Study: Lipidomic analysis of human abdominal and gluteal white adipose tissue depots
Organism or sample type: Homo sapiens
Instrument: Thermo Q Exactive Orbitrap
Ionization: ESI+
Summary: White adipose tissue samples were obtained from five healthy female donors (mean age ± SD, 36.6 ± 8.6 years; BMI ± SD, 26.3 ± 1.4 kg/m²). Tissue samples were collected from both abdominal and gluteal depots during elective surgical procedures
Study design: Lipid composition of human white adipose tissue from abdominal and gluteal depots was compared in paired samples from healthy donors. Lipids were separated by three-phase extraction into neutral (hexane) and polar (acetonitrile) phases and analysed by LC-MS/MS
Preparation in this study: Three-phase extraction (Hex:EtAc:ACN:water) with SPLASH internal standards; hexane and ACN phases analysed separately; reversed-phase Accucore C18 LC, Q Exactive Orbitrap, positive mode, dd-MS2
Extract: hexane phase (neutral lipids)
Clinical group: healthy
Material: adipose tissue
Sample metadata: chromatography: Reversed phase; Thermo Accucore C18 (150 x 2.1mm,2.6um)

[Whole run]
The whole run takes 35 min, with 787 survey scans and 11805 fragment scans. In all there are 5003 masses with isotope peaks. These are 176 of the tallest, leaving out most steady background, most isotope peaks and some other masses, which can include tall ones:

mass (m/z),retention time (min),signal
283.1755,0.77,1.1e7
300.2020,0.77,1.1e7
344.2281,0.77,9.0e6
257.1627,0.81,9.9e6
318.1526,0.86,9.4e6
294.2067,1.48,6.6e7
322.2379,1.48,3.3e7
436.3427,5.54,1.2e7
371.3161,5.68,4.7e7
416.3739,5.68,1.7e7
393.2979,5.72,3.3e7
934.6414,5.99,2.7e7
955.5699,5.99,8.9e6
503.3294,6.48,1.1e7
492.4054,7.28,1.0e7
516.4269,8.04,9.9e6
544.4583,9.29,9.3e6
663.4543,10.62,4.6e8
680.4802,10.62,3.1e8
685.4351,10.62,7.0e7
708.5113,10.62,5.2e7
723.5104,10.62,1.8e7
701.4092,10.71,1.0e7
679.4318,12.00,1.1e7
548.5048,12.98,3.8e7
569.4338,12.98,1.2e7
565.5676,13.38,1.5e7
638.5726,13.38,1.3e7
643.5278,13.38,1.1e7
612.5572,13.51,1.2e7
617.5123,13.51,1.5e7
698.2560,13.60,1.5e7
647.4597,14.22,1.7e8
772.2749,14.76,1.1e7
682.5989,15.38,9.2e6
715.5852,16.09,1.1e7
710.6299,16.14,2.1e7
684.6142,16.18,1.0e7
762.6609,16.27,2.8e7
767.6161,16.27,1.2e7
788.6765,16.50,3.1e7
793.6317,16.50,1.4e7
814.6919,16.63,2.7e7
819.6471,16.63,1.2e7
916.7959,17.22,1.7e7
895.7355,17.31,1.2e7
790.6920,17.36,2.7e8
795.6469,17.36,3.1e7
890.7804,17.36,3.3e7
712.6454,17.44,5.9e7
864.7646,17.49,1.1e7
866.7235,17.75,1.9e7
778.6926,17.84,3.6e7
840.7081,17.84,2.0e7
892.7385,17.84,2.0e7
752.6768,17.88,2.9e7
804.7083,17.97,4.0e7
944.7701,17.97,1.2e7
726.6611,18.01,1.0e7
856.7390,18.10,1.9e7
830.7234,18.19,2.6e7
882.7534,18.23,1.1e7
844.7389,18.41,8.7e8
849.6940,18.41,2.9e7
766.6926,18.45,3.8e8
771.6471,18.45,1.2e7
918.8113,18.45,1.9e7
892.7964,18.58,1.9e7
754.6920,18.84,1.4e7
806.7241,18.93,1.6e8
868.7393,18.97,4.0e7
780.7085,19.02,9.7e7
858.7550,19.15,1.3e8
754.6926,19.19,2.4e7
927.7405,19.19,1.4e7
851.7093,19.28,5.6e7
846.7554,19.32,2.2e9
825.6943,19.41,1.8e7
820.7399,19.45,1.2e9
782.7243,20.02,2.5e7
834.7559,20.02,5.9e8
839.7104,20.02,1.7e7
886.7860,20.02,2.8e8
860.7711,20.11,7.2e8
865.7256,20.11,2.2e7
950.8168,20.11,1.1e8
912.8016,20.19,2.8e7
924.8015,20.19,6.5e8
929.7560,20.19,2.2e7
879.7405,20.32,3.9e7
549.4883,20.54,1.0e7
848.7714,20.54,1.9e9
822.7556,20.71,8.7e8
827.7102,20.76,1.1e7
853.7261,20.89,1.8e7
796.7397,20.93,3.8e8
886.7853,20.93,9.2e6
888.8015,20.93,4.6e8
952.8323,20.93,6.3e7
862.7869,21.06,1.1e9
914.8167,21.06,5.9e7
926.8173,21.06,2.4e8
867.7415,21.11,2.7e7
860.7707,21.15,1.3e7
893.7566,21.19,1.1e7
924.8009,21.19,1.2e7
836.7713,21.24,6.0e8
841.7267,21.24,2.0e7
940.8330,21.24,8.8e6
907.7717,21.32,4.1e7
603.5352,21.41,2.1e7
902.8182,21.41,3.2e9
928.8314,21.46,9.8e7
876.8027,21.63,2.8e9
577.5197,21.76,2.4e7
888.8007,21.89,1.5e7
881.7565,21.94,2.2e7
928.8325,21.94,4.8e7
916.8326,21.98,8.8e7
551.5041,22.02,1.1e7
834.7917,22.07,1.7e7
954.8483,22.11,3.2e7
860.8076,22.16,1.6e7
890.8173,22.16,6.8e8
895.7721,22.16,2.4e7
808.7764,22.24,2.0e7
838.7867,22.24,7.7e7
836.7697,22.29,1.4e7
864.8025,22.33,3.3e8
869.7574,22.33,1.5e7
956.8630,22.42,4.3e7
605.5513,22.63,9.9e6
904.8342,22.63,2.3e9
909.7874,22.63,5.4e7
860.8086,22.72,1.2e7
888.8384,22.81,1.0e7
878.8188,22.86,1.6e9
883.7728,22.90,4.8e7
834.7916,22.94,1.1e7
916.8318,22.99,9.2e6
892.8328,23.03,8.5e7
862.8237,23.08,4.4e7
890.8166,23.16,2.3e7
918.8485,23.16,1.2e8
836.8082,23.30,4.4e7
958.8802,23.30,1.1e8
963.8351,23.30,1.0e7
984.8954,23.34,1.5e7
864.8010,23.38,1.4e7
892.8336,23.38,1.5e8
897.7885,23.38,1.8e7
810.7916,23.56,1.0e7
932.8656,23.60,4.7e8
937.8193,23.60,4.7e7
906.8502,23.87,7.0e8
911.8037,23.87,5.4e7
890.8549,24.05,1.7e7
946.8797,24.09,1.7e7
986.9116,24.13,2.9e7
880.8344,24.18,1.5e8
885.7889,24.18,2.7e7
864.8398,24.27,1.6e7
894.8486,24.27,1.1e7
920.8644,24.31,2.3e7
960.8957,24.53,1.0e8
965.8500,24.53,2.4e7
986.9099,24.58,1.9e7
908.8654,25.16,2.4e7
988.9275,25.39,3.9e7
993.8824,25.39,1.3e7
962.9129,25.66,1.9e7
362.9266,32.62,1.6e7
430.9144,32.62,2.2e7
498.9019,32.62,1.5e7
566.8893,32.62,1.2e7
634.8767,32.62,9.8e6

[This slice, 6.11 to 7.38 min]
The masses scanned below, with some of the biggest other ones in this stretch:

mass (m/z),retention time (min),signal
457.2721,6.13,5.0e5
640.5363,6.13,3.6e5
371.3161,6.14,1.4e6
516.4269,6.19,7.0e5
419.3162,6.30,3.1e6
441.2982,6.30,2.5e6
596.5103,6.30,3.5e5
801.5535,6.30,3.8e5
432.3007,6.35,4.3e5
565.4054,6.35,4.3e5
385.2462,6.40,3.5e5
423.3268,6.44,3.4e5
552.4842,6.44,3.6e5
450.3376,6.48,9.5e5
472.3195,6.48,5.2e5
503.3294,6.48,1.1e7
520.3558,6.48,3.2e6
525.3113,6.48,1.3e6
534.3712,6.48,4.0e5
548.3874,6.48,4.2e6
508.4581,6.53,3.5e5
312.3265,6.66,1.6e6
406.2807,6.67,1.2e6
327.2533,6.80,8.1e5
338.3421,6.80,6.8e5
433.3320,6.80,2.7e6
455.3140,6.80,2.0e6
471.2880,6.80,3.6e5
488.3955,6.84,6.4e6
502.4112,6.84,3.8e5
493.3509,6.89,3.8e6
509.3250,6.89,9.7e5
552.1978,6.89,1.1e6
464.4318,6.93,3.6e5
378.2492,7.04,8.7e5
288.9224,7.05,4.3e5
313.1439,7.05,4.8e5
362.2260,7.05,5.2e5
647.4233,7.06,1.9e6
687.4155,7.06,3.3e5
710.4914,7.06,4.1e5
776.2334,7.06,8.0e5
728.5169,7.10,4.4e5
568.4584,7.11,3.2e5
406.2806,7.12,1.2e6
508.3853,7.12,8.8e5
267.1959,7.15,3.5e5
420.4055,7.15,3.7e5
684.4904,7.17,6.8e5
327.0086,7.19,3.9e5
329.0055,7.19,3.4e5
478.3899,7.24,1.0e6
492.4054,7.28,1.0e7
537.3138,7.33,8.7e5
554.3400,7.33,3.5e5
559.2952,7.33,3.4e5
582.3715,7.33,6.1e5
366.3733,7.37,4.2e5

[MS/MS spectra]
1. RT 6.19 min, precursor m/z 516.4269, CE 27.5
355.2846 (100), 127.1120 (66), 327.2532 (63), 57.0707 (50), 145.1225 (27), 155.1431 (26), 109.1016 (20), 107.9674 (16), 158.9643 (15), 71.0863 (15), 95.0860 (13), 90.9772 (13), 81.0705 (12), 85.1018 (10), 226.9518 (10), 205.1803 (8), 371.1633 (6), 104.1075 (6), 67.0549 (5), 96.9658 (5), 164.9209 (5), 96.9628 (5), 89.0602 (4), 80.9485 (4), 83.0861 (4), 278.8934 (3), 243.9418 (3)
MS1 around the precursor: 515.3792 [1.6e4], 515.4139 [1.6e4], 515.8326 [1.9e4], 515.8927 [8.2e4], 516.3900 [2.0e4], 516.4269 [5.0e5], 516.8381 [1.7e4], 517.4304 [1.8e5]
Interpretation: The ion is C29H58NO6+. Confidence 1.00.
Fragment ions: 57.0707: C4H9+; 67.0549: C5H7+; 71.0863: C5H11+; 81.0705: C6H9+; 83.0861: C6H11+; 85.1018: C6H13+; 95.0860: C7H11+; 109.1016: C8H13+; 127.1120: C8H15O+; 145.1225: C8H17O2+; 155.1431: C10H19O+; 205.1803: C11H25O3+; 327.2532: C19H35O4+; 355.2846: C21H39O4+

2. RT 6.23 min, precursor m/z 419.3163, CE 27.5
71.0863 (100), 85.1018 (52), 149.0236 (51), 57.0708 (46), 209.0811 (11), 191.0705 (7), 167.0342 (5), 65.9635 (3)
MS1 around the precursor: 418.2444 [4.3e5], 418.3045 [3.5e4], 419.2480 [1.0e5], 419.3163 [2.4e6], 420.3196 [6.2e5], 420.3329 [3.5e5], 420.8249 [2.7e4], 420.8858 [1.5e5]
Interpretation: C26H43O4+ fits the precursor's mass; [M+H]+ of C26H42O4. Structure not assigned.
Fragment ions: 57.0708: C4H9+; 71.0863: C5H11+; 85.1018: C6H13+; 149.0236: C8H5O3+; 167.0342: C8H7O4+; 191.0705: C11H11O3+; 209.0811: C11H13O4+

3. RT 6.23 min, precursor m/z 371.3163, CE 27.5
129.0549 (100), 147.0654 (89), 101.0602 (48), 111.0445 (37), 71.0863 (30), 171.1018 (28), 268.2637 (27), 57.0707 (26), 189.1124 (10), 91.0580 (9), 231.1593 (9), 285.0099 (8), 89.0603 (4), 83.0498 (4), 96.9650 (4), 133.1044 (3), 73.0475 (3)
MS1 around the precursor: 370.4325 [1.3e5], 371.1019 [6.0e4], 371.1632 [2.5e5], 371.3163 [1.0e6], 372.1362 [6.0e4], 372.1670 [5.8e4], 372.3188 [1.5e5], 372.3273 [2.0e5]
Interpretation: Formula C22H42O4, ion [M+H]+. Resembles Di(2-ethylhexyl) adipate (CCCCC(CC)COC(=O)CCCCC(=O)OCC(CC)CCCC) but not peak for peak; possibly an isomer.
Fragment ions: 57.0707: C4H9+; 71.0863: C5H11+; 101.0602: C5H9O2+; 111.0445: C6H7O2+; 129.0549: C6H9O3+; 147.0654: C6H11O4+

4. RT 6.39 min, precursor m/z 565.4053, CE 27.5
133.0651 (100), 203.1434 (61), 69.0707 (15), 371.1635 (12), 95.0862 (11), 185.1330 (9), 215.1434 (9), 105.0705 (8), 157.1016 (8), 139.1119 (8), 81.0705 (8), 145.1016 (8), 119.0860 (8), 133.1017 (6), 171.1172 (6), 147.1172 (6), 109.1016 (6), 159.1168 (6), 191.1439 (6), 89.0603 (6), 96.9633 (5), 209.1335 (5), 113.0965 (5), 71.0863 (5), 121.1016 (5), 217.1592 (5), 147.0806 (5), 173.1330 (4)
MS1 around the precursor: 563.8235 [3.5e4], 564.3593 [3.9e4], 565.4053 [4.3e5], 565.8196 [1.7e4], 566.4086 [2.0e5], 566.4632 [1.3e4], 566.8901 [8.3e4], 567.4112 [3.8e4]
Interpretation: Level 3: C40H52O2 | [M+H]+ | Canthaxanthin (Euglenanone) or isomer | CC(C=CC=C(C)C=CC1=C(C)C(=O)CCC1(C)C)=CC=CC=C(C)C=CC=C(C)C=CC1=C(C)C(=O)CCC1(C)C.
Fragment ions: 69.0707: C5H9+; 81.0705: C6H9+; 95.0862: C7H11+; 105.0705: C8H9+; 109.1016: C8H13+; 113.0965: C7H13O+; 119.0860: C9H11+; 133.0651: C9H9O+; 133.1017: C10H13+; 139.1119: C9H15O+; 145.1016: C11H13+; 147.0806: C10H11O+; 147.1172: C11H15+; 157.1016: C12H13+; 159.1168: C12H15+; 171.1172: C13H15+; 173.1330: C13H17+; 185.1330: C14H17+; 191.1439: C13H19O+; 203.1434: C14H19O+; 209.1335: C16H17+; 215.1434: C15H19O+

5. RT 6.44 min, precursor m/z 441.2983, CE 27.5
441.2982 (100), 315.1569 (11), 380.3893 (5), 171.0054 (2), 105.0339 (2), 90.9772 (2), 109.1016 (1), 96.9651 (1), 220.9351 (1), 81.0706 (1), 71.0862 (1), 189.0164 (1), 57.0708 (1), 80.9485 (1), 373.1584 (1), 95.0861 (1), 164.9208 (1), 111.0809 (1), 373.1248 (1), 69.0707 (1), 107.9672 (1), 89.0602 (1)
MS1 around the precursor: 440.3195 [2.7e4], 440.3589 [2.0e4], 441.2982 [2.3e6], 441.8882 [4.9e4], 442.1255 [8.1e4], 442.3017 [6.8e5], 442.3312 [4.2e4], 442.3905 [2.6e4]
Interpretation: This mass peaks at the same time as that of scan 2, and together they fit one molecule, C26H42O4, as [M+H]+ there and [M+Na]+ here. Likely Diisononyl phthalate, CC(C)CCCCCCOC(=O)c1ccccc1C(=O)OCCCCCCC(C)C or a close isomer (C26H42O4, [M+Na]+). Confidence 0.81.
Fragment ions: 57.0708: C4H9+; 69.0707: C5H9+; 71.0862: C5H11+; 81.0706: C6H9+; 95.0861: C7H11+; 105.0339: C7H5O+; 109.1016: C8H13+; 111.0809: C7H11O+; 189.0164: C8H6NaO4+; 315.1569: C17H24NaO4+; 441.2982: C26H42NaO4+ precursor

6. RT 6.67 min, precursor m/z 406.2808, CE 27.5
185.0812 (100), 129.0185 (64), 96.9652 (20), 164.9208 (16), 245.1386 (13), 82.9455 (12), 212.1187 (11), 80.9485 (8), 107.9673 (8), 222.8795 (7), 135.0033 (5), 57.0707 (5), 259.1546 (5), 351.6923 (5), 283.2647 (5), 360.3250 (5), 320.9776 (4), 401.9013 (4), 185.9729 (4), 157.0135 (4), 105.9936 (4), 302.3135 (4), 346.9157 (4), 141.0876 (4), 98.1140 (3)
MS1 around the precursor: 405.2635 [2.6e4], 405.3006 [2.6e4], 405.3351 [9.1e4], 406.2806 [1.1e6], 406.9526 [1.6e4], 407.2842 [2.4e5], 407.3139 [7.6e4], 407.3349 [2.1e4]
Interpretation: Ion C20H40NO7+, likely [M+NH4]+ of C20H36O7; structure open. Confidence 0.94. Class: Carboxylic acids and derivatives.
Fragment ions: 57.0707: C4H9+; 129.0185: C5H5O4+; 157.0135: C6H5O5+; 185.0812: C9H13O4+; 245.1386: C12H21O5+; 259.1546: C13H23O5+; 283.2647: C18H35O2+
Structure candidates for C20H36O7 [M+NH4]+, most likely first: CCCCCCOC(=O)C(O)(CC(=O)OCCCC)CC(=O)OCCCC, p=20%; CCCCCCOC(=O)CC(O)(CC(=O)OCCCC)C(=O)OCCCC (in silico), p=12%; something else, p=68%

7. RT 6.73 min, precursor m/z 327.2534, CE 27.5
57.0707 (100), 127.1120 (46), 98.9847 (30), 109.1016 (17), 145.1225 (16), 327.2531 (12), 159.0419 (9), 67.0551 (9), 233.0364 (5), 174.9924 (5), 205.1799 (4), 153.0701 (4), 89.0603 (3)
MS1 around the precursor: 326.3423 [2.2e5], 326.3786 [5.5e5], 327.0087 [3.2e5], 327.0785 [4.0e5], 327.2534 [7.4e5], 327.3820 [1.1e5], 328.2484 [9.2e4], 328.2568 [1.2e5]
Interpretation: The ion is C19H35O4+. Possibly formed in the source. Confidence 0.96.
Fragment ions: 57.0707: C4H9+; 67.0551: C5H7+; 109.1016: C8H13+; 127.1120: C8H15O+; 145.1225: C8H17O2+; 327.2531: C19H35O4+ precursor

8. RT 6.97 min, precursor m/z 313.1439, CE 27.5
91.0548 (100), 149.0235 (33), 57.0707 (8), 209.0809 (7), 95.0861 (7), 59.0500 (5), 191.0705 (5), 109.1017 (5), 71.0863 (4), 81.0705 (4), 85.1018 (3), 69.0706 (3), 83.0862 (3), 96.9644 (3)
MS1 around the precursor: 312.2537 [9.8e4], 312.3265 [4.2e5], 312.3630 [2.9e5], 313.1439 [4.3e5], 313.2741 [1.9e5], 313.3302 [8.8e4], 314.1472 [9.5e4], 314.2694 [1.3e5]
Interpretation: [M+H]+ of C19H20O4: Benzyl butyl phthalate, CCCCOC(=O)c1ccccc1C(=O)OCc1ccccc1, or an isomer much like it. Confidence 0.90.
Fragment ions: 57.0707: C4H9+; 59.0500: C3H7O+; 71.0863: C5H11+; 91.0548: C7H7+; 95.0861: C7H11+; 109.1017: C8H13+; 149.0235: C8H5O3+; 191.0705: C11H11O3+; 209.0809: C11H13O4+

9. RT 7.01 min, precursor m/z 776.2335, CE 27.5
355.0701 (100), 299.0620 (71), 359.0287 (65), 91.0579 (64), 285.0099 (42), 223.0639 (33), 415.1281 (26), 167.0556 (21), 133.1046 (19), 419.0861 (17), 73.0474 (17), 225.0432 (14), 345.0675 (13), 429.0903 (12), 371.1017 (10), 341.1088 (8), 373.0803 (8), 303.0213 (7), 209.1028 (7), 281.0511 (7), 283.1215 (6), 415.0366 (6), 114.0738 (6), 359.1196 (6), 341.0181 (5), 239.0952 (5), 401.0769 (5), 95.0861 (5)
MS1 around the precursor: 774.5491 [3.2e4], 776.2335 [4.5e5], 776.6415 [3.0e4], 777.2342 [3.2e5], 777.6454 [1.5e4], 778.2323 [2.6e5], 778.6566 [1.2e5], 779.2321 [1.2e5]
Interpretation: Reads as siloxane background ion. Confidence 0.95.

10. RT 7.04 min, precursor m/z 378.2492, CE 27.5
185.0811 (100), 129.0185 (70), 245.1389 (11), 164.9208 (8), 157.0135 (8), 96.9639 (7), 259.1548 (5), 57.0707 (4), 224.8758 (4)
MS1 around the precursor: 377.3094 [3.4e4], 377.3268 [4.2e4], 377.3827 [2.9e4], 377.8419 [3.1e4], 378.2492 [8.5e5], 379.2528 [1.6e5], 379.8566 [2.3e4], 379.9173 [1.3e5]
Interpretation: [M+NH4]+ of C18H32O7, probably Tributyl citrate, CCCCOC(=O)CC(O)(CC(=O)OCCCC)C(=O)OCCCC. Confidence 0.73. Class: Carboxylic acids and derivatives.
Fragment ions: 129.0185: C5H5O4+; 157.0135: C6H5O5+; 185.0811: C9H13O4+; 245.1389: C12H21O5+ (*C(O)(CC(=O)OCCCC)C(=O)OCCCC); 259.1548: C13H23O5+
Structure candidates for C18H32O7 [M+NH4]+, most likely first: Tributyl citrate, CCCCOC(=O)CC(O)(CC(=O)OCCCC)C(=O)OCCCC, p=73%; tris(2-methylpropyl) 2-hydroxypropane-1,2,3-tricarboxylate, CC(C)COC(=O)CC(O)(CC(=O)OCC(C)C)C(=O)OCC(C)C, p=5%; dibutyl 2-(1-butylperoxyethenyl)-2-hydroxybutanedioate, C=C(OOCCCC)C(O)(CC(=O)OCCCC)C(=O)OCCCC, p=3%; something else, p=19%

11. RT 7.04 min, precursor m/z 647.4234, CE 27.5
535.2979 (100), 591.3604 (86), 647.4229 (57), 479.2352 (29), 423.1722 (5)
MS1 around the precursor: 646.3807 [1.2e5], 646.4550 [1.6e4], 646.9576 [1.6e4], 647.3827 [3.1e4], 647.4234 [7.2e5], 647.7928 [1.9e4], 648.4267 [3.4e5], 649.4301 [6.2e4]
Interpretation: Ranked ion formulas (unconfirmed): C30H63O14+, score 0.55. The first would be C30H62O14 as [M+H]+. Under C30H63O14+: peaks explained: 591.3604 C26H55O14+, 535.2979 C22H47O14+, 479.2352 C18H39O14+, 423.1722 C14H31O14+.

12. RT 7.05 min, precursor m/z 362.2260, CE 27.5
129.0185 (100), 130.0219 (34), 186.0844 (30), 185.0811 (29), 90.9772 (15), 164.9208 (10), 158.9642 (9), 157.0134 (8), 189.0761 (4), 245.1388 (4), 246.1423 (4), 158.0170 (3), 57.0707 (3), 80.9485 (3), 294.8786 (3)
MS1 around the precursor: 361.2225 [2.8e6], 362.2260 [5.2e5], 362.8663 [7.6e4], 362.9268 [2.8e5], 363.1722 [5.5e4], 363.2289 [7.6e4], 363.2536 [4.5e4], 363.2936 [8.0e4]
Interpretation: [M+H]+ of C18H32O7, probably Tributyl citrate, CCCCOC(=O)CC(O)(CC(=O)OCCCC)C(=O)OCCCC. The selected precursor is its M+1 isotope peak. Confidence 0.77.

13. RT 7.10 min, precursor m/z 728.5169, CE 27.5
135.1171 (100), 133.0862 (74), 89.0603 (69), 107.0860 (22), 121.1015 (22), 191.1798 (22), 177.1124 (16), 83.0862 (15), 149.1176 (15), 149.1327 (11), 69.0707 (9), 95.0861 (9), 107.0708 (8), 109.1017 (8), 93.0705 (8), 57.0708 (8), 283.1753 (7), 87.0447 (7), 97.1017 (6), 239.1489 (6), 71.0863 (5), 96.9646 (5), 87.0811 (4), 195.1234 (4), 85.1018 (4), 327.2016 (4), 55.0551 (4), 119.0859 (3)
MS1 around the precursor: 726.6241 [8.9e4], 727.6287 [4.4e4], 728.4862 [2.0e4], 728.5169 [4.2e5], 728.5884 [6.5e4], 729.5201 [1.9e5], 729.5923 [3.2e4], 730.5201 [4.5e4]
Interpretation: Ion formula probably C36H74NO13+. The call may need more than this one scan. Confidence 0.81.
Fragment ions: 57.0708: C4H9+; 69.0707: C5H9+; 71.0863: C5H11+; 83.0862: C6H11+; 85.1018: C6H13+; 87.0447: C4H7O2+; 87.0811: C5H11O+; 89.0603: C4H9O2+; 93.0705: C7H9+; 95.0861: C7H11+; 97.1017: C7H13+; 107.0708: C4H11O3+; 107.0860: C8H11+; 109.1017: C8H13+; 133.0862: C6H13O3+; 177.1124: C8H17O4+; 191.1798: C14H23+; 195.1234: C8H19O5+; 239.1489: C10H23O6+; 283.1753: C12H27O7+
Structure candidates for C36H70O13 [M+NH4]+, most likely first: CCCCCCCCCC(=O)OCCOCCOCCOCCOCCOCCOCCOCCOCCOCCOC(=O)CCCCC, p=12%; CCCCC(CC)C(=O)OCCOCCOCCOCCOCCOCCOCCOCCOCCOCCOC(=O)C(CC)CCCC, p=8%; CCCCCCCC(=O)OCCOCCOCCOCCOCCOCCOCCOCCOCCOCCOC(=O)C(CC)CCCC, p=4%; something else, p=76%

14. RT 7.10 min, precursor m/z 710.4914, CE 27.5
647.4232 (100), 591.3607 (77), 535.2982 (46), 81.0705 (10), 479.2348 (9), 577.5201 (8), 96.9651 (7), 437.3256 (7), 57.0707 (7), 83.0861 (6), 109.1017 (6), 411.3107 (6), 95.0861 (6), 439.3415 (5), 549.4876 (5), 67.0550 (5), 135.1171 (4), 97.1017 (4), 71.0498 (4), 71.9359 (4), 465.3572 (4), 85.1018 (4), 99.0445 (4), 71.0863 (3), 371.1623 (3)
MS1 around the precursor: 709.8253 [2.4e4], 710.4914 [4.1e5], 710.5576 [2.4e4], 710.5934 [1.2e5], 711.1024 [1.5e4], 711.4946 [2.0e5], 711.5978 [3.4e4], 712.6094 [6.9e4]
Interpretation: Fragments with one fitting formula: 109.1017 C8H13+, 95.0861 C7H11+, 83.0861 C6H11+, 81.0705 C6H9+, 57.0707 C4H9+.

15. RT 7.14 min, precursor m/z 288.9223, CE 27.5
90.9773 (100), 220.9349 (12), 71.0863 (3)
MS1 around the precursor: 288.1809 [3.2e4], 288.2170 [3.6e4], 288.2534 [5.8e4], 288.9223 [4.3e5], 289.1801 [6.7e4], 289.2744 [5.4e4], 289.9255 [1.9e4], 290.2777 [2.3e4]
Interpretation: Reads as inorganic or metal-containing ion. Confidence 0.80.

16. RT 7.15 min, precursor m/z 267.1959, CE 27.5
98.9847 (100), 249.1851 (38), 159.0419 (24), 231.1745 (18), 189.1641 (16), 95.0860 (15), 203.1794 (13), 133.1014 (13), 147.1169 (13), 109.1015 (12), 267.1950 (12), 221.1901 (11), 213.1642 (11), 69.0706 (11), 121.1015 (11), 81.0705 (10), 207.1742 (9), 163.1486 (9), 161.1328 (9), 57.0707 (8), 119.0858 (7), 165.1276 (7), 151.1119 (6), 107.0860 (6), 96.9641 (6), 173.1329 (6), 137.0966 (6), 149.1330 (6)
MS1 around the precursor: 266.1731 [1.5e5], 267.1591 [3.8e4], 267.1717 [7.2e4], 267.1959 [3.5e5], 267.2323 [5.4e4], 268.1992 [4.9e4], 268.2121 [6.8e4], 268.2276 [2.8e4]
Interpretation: The ion is C16H27O3+. Confidence 0.96.
Fragment ions: 57.0707: C4H9+; 69.0706: C5H9+; 81.0705: C6H9+; 95.0860: C7H11+; 107.0860: C8H11+; 109.1015: C8H13+; 119.0858: C9H11+; 133.1014: C10H13+; 137.0966: C9H13O+; 147.1169: C11H15+; 151.1119: C10H15O+; 161.1328: C12H17+; 163.1486: C12H19+; 165.1276: C11H17O+; 173.1329: C13H17+; 189.1641: C14H21+ (loss of C2H6O3); 203.1794: C15H23+ (loss of CH2O2 + H2O); 213.1642: C16H21+ (loss of 3 H2O); 221.1901: C15H25O+ (loss of CH2O2); 231.1745: C16H23O+ (loss of 2 H2O); 249.1851: C16H25O2+ (loss of H2O); 267.1950: C16H27O3+ precursor

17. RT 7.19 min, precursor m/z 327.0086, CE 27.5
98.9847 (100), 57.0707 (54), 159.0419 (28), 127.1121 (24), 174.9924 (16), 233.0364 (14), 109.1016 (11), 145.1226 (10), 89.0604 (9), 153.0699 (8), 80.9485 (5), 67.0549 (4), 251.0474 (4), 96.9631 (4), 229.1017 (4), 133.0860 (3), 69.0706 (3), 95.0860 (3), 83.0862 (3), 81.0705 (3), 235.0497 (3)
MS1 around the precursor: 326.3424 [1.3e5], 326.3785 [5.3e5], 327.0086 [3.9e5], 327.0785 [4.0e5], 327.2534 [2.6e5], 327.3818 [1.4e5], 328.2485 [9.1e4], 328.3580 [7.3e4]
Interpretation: Ion formula probably C9H19Cl3O4P+. The spectrum may be mixed.

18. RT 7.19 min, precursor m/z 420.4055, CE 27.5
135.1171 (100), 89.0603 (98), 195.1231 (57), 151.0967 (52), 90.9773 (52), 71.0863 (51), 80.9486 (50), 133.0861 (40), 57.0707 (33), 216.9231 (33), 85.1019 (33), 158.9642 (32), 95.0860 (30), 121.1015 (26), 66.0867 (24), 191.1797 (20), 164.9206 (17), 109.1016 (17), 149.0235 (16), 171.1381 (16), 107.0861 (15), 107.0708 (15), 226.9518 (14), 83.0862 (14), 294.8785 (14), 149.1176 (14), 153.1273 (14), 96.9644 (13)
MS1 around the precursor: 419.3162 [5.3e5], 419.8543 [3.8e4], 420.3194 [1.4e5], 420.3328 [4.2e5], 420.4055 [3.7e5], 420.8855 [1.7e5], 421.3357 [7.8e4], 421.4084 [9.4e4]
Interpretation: [M+NH4]+ of C24H50O4; a weak lead is 2-[2-(2-octadecoxyethoxy)ethoxy]ethanol, CCCCCCCCCCCCCCCCCCOCCOCCOCCO or something close to it. Confidence 0.54. The spectrum may be mixed.
Fragment ions: 57.0707: C4H9+; 71.0863: C5H11+; 83.0862: C6H11+; 85.1019: C6H13+; 95.0860: C7H11+; 107.0708: C4H11O3+; 107.0861: C8H11+; 109.1016: C8H13+; 151.0967: C6H15O4+; 153.1273: C10H17O+; 171.1381: C10H19O2+; 191.1797: C14H23+

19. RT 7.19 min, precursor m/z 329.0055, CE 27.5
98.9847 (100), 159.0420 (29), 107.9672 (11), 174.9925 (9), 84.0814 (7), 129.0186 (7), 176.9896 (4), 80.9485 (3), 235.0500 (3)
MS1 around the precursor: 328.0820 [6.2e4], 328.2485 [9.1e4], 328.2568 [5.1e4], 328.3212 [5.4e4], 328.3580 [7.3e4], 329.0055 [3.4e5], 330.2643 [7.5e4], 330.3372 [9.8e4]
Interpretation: Ion formula probably C9H19Cl3O4P+. The selected precursor is its M+2 isotope peak.

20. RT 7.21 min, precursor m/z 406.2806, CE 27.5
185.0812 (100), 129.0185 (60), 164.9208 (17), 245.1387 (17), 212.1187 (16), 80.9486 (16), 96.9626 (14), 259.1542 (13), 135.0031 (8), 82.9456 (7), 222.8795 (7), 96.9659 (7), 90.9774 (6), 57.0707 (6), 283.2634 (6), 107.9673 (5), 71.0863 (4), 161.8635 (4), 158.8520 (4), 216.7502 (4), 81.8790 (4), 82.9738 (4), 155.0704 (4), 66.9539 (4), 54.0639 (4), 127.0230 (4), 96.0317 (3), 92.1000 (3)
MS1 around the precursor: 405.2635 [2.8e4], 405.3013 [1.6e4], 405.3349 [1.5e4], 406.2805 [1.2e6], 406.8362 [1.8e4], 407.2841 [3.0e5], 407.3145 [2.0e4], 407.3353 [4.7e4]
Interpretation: Ion C20H40NO7+, likely [M+NH4]+ of C20H36O7; structure open. This scan alone may not settle the call. Confidence 0.89.
Fragment ions: 57.0707: C4H9+; 71.0863: C5H11+; 129.0185: C5H5O4+; 185.0812: C9H13O4+; 245.1387: C12H21O5+; 259.1542: C13H23O5+; 283.2634: C18H35O2+
Structure candidates for C20H36O7 [M+NH4]+, most likely first: CCCCCCOC(=O)C(O)(CC(=O)OCCCC)CC(=O)OCCCC, p=16%; CCCCCCOC(=O)CC(O)(CC(=O)OCCCC)C(=O)OCCCC (in silico), p=9%; something else, p=75%

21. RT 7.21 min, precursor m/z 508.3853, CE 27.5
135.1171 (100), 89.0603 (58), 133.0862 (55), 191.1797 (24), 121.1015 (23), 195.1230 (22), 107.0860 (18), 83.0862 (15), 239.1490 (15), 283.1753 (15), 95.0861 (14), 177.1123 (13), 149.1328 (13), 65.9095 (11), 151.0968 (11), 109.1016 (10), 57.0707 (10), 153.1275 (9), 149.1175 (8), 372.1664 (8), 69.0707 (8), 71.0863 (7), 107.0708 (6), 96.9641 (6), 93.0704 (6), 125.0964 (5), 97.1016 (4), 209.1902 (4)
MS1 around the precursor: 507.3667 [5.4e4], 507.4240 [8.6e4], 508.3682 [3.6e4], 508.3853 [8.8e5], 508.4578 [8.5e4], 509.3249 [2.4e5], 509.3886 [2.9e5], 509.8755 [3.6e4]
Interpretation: Ion C26H54NO8+, likely [M+NH4]+ of C26H50O8; structure open. Confidence 0.78.
Fragment ions: 57.0707: C4H9+; 69.0707: C5H9+; 71.0863: C5H11+; 83.0862: C6H11+; 89.0603: C4H9O2+; 93.0704: C7H9+; 95.0861: C7H11+; 97.1016: C7H13+; 107.0708: C4H11O3+; 107.0860: C8H11+; 109.1016: C8H13+; 125.0964: C8H13O+; 133.0862: C6H13O3+; 151.0968: C6H15O4+; 153.1275: C10H17O+; 177.1123: C8H17O4+; 191.1797: C14H23+; 195.1230: C8H19O5+; 239.1490: C10H23O6+; 283.1753: C12H27O7+

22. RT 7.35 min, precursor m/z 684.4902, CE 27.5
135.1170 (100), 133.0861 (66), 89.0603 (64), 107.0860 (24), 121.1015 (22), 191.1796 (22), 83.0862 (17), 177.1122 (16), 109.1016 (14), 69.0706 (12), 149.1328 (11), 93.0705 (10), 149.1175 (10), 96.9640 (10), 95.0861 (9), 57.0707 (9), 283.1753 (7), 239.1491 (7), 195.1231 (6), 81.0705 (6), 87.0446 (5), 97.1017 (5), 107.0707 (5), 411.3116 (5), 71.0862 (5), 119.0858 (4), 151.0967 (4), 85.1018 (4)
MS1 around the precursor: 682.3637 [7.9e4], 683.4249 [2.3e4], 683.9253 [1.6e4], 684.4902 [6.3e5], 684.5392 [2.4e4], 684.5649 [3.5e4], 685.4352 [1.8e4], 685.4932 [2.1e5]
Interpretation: Ion C34H70NO12+, likely [M+NH4]+ of C34H66O12; structure open. Confidence 0.70.
Fragment ions: 57.0707: C4H9+; 69.0706: C5H9+; 71.0862: C5H11+; 81.0705: C6H9+; 83.0862: C6H11+; 85.1018: C6H13+; 87.0446: C4H7O2+; 89.0603: C4H9O2+; 93.0705: C7H9+; 95.0861: C7H11+; 97.1017: C7H13+; 107.0707: C4H11O3+; 107.0860: C8H11+; 109.1016: C8H13+; 119.0858: C9H11+; 133.0861: C6H13O3+; 151.0967: C6H15O4+; 177.1122: C8H17O4+; 191.1796: C14H23+; 195.1231: C8H19O5+; 239.1491: C10H23O6+; 283.1753: C12H27O7+
Structure candidates for C34H66O12 [M+NH4]+, most likely first: CC(C)CC(C)(C#CC(C)(CC(C)C)OCCOCCOCCOCCOCCO)OCCOCCOCCOCCOCCO, p=35%; something else, p=65%

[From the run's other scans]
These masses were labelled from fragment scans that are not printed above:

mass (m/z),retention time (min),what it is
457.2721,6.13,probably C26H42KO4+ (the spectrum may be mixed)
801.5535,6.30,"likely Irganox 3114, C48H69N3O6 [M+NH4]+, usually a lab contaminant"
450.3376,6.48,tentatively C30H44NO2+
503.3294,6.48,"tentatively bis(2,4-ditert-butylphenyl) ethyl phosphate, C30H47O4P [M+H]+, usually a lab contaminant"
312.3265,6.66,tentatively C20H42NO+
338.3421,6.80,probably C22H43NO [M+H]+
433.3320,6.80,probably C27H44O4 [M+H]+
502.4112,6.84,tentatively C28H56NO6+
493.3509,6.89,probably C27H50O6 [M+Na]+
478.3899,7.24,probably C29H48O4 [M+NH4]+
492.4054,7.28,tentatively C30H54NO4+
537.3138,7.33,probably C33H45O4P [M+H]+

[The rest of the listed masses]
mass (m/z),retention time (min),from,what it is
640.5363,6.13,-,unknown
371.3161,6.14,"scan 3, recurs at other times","tentatively Di(2-ethylhexyl) adipate or an isomer, C22H42O4 [M+H]+, usually a lab contaminant (perhaps background, or a peak's tail)"
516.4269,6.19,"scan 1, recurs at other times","C29H58NO6+ (perhaps background, or a peak's tail)"
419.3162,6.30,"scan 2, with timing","probably [M+H]+ of the molecule that gives 441.2982 (likely Diisononyl phthalate or an isomer), usually a lab contaminant"
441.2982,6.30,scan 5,"likely Diisononyl phthalate or an isomer, C26H42O4 [M+Na]+, usually a lab contaminant"
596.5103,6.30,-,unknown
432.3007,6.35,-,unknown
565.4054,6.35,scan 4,"tentatively Canthaxanthin (Euglenanone) or an isomer, C40H52O2 [M+H]+"
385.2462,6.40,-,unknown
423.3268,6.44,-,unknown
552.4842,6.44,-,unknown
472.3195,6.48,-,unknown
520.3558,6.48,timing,"probably [M+NH4]+ of the molecule that gives 503.3294 (tentatively bis(2,4-ditert-butylphenyl) ethyl phosphate), usually a lab contaminant"
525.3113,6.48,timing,"probably [M+Na]+ of the molecule that gives 503.3294 (tentatively bis(2,4-ditert-butylphenyl) ethyl phosphate), usually a lab contaminant"
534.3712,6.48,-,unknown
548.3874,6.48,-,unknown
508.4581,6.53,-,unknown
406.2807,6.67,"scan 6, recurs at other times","probably C20H36O7 [M+NH4]+ (perhaps background, or a peak's tail)"
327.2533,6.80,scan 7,probably C19H35O4+
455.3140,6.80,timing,probably [M+Na]+ of the molecule that gives 433.3320 (C27H44O4)
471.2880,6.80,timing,probably [M+K]+ of the molecule that gives 433.3320 (C27H44O4)
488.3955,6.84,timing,probably [M+NH4]+ of the molecule that gives 493.3509 (C27H50O6)
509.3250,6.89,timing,probably [M+K]+ of the molecule that gives 493.3509 (C27H50O6)
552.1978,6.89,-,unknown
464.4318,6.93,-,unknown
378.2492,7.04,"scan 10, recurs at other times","likely Tributyl citrate, C18H32O7 [M+NH4]+, usually a lab contaminant (perhaps background, or a peak's tail)"
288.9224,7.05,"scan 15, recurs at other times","probably an inorganic or metal-containing ion (perhaps background, or a peak's tail)"
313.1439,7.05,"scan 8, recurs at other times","Benzyl butyl phthalate or an isomer, C19H20O4 [M+H]+, usually a lab contaminant (perhaps background, or a peak's tail)"
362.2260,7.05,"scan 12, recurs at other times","perhaps an isotope peak of C18H33O7+ (perhaps background, or a peak's tail)"
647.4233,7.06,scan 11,unknown
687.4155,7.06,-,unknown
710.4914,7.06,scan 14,unknown
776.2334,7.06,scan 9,probably a siloxane background ion
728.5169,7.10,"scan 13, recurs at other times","tentatively C36H74NO13+ (perhaps background, or a peak's tail)"
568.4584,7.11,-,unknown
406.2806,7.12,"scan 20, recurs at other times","probably C20H36O7 [M+NH4]+ (perhaps background, or a peak's tail)"
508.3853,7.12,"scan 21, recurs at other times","probably C26H50O8 [M+NH4]+ (perhaps background, or a peak's tail)"
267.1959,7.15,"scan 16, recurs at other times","C16H27O3+ (perhaps background, or a peak's tail)"
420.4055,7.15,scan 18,"tentatively 2-[2-(2-octadecoxyethoxy)ethoxy]ethanol or an isomer, C24H50O4 [M+NH4]+ (the spectrum may be mixed), usually a lab contaminant"
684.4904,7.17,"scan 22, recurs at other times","probably C34H66O12 [M+NH4]+ (perhaps background, or a peak's tail)"
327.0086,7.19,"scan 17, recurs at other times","tentatively C9H19Cl3O4P+ (the spectrum may be mixed) (perhaps background, or a peak's tail)"
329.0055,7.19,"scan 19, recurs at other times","perhaps an isotope peak of C9H19Cl3O4P+ (perhaps background, or a peak's tail)"
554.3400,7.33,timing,probably [M+NH4]+ of the molecule that gives 537.3138 (C33H45O4P)
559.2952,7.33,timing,probably [M+Na]+ of the molecule that gives 537.3138 (C33H45O4P)
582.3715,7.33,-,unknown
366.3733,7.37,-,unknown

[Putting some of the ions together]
- At 6.30 min, 2 masses probably come from one molecule, likely Diisononyl phthalate or an isomer (C26H42O4), usually a lab contaminant: 441.2982 [M+Na]+ and 419.3162 [M+H]+.
- At 6.48 min, 3 masses probably come from one molecule, tentatively bis(2,4-ditert-butylphenyl) ethyl phosphate (C30H47O4P), usually a lab contaminant: 503.3294 [M+H]+, 525.3113 [M+Na]+ and 520.3558 [M+NH4]+.
- At 6.80 min, 3 masses probably come from one molecule, C27H44O4: 433.3320 [M+H]+, 455.3140 [M+Na]+ and 471.2880 [M+K]+.
- At 6.89 min, 3 masses probably come from one molecule, C27H50O6: 493.3509 [M+Na]+, 488.3955 [M+NH4]+ and 509.3250 [M+K]+.
- At 7.33 min, 3 masses probably come from one molecule, C33H45O4P: 537.3138 [M+H]+, 559.2952 [M+Na]+ and 554.3400 [M+NH4]+.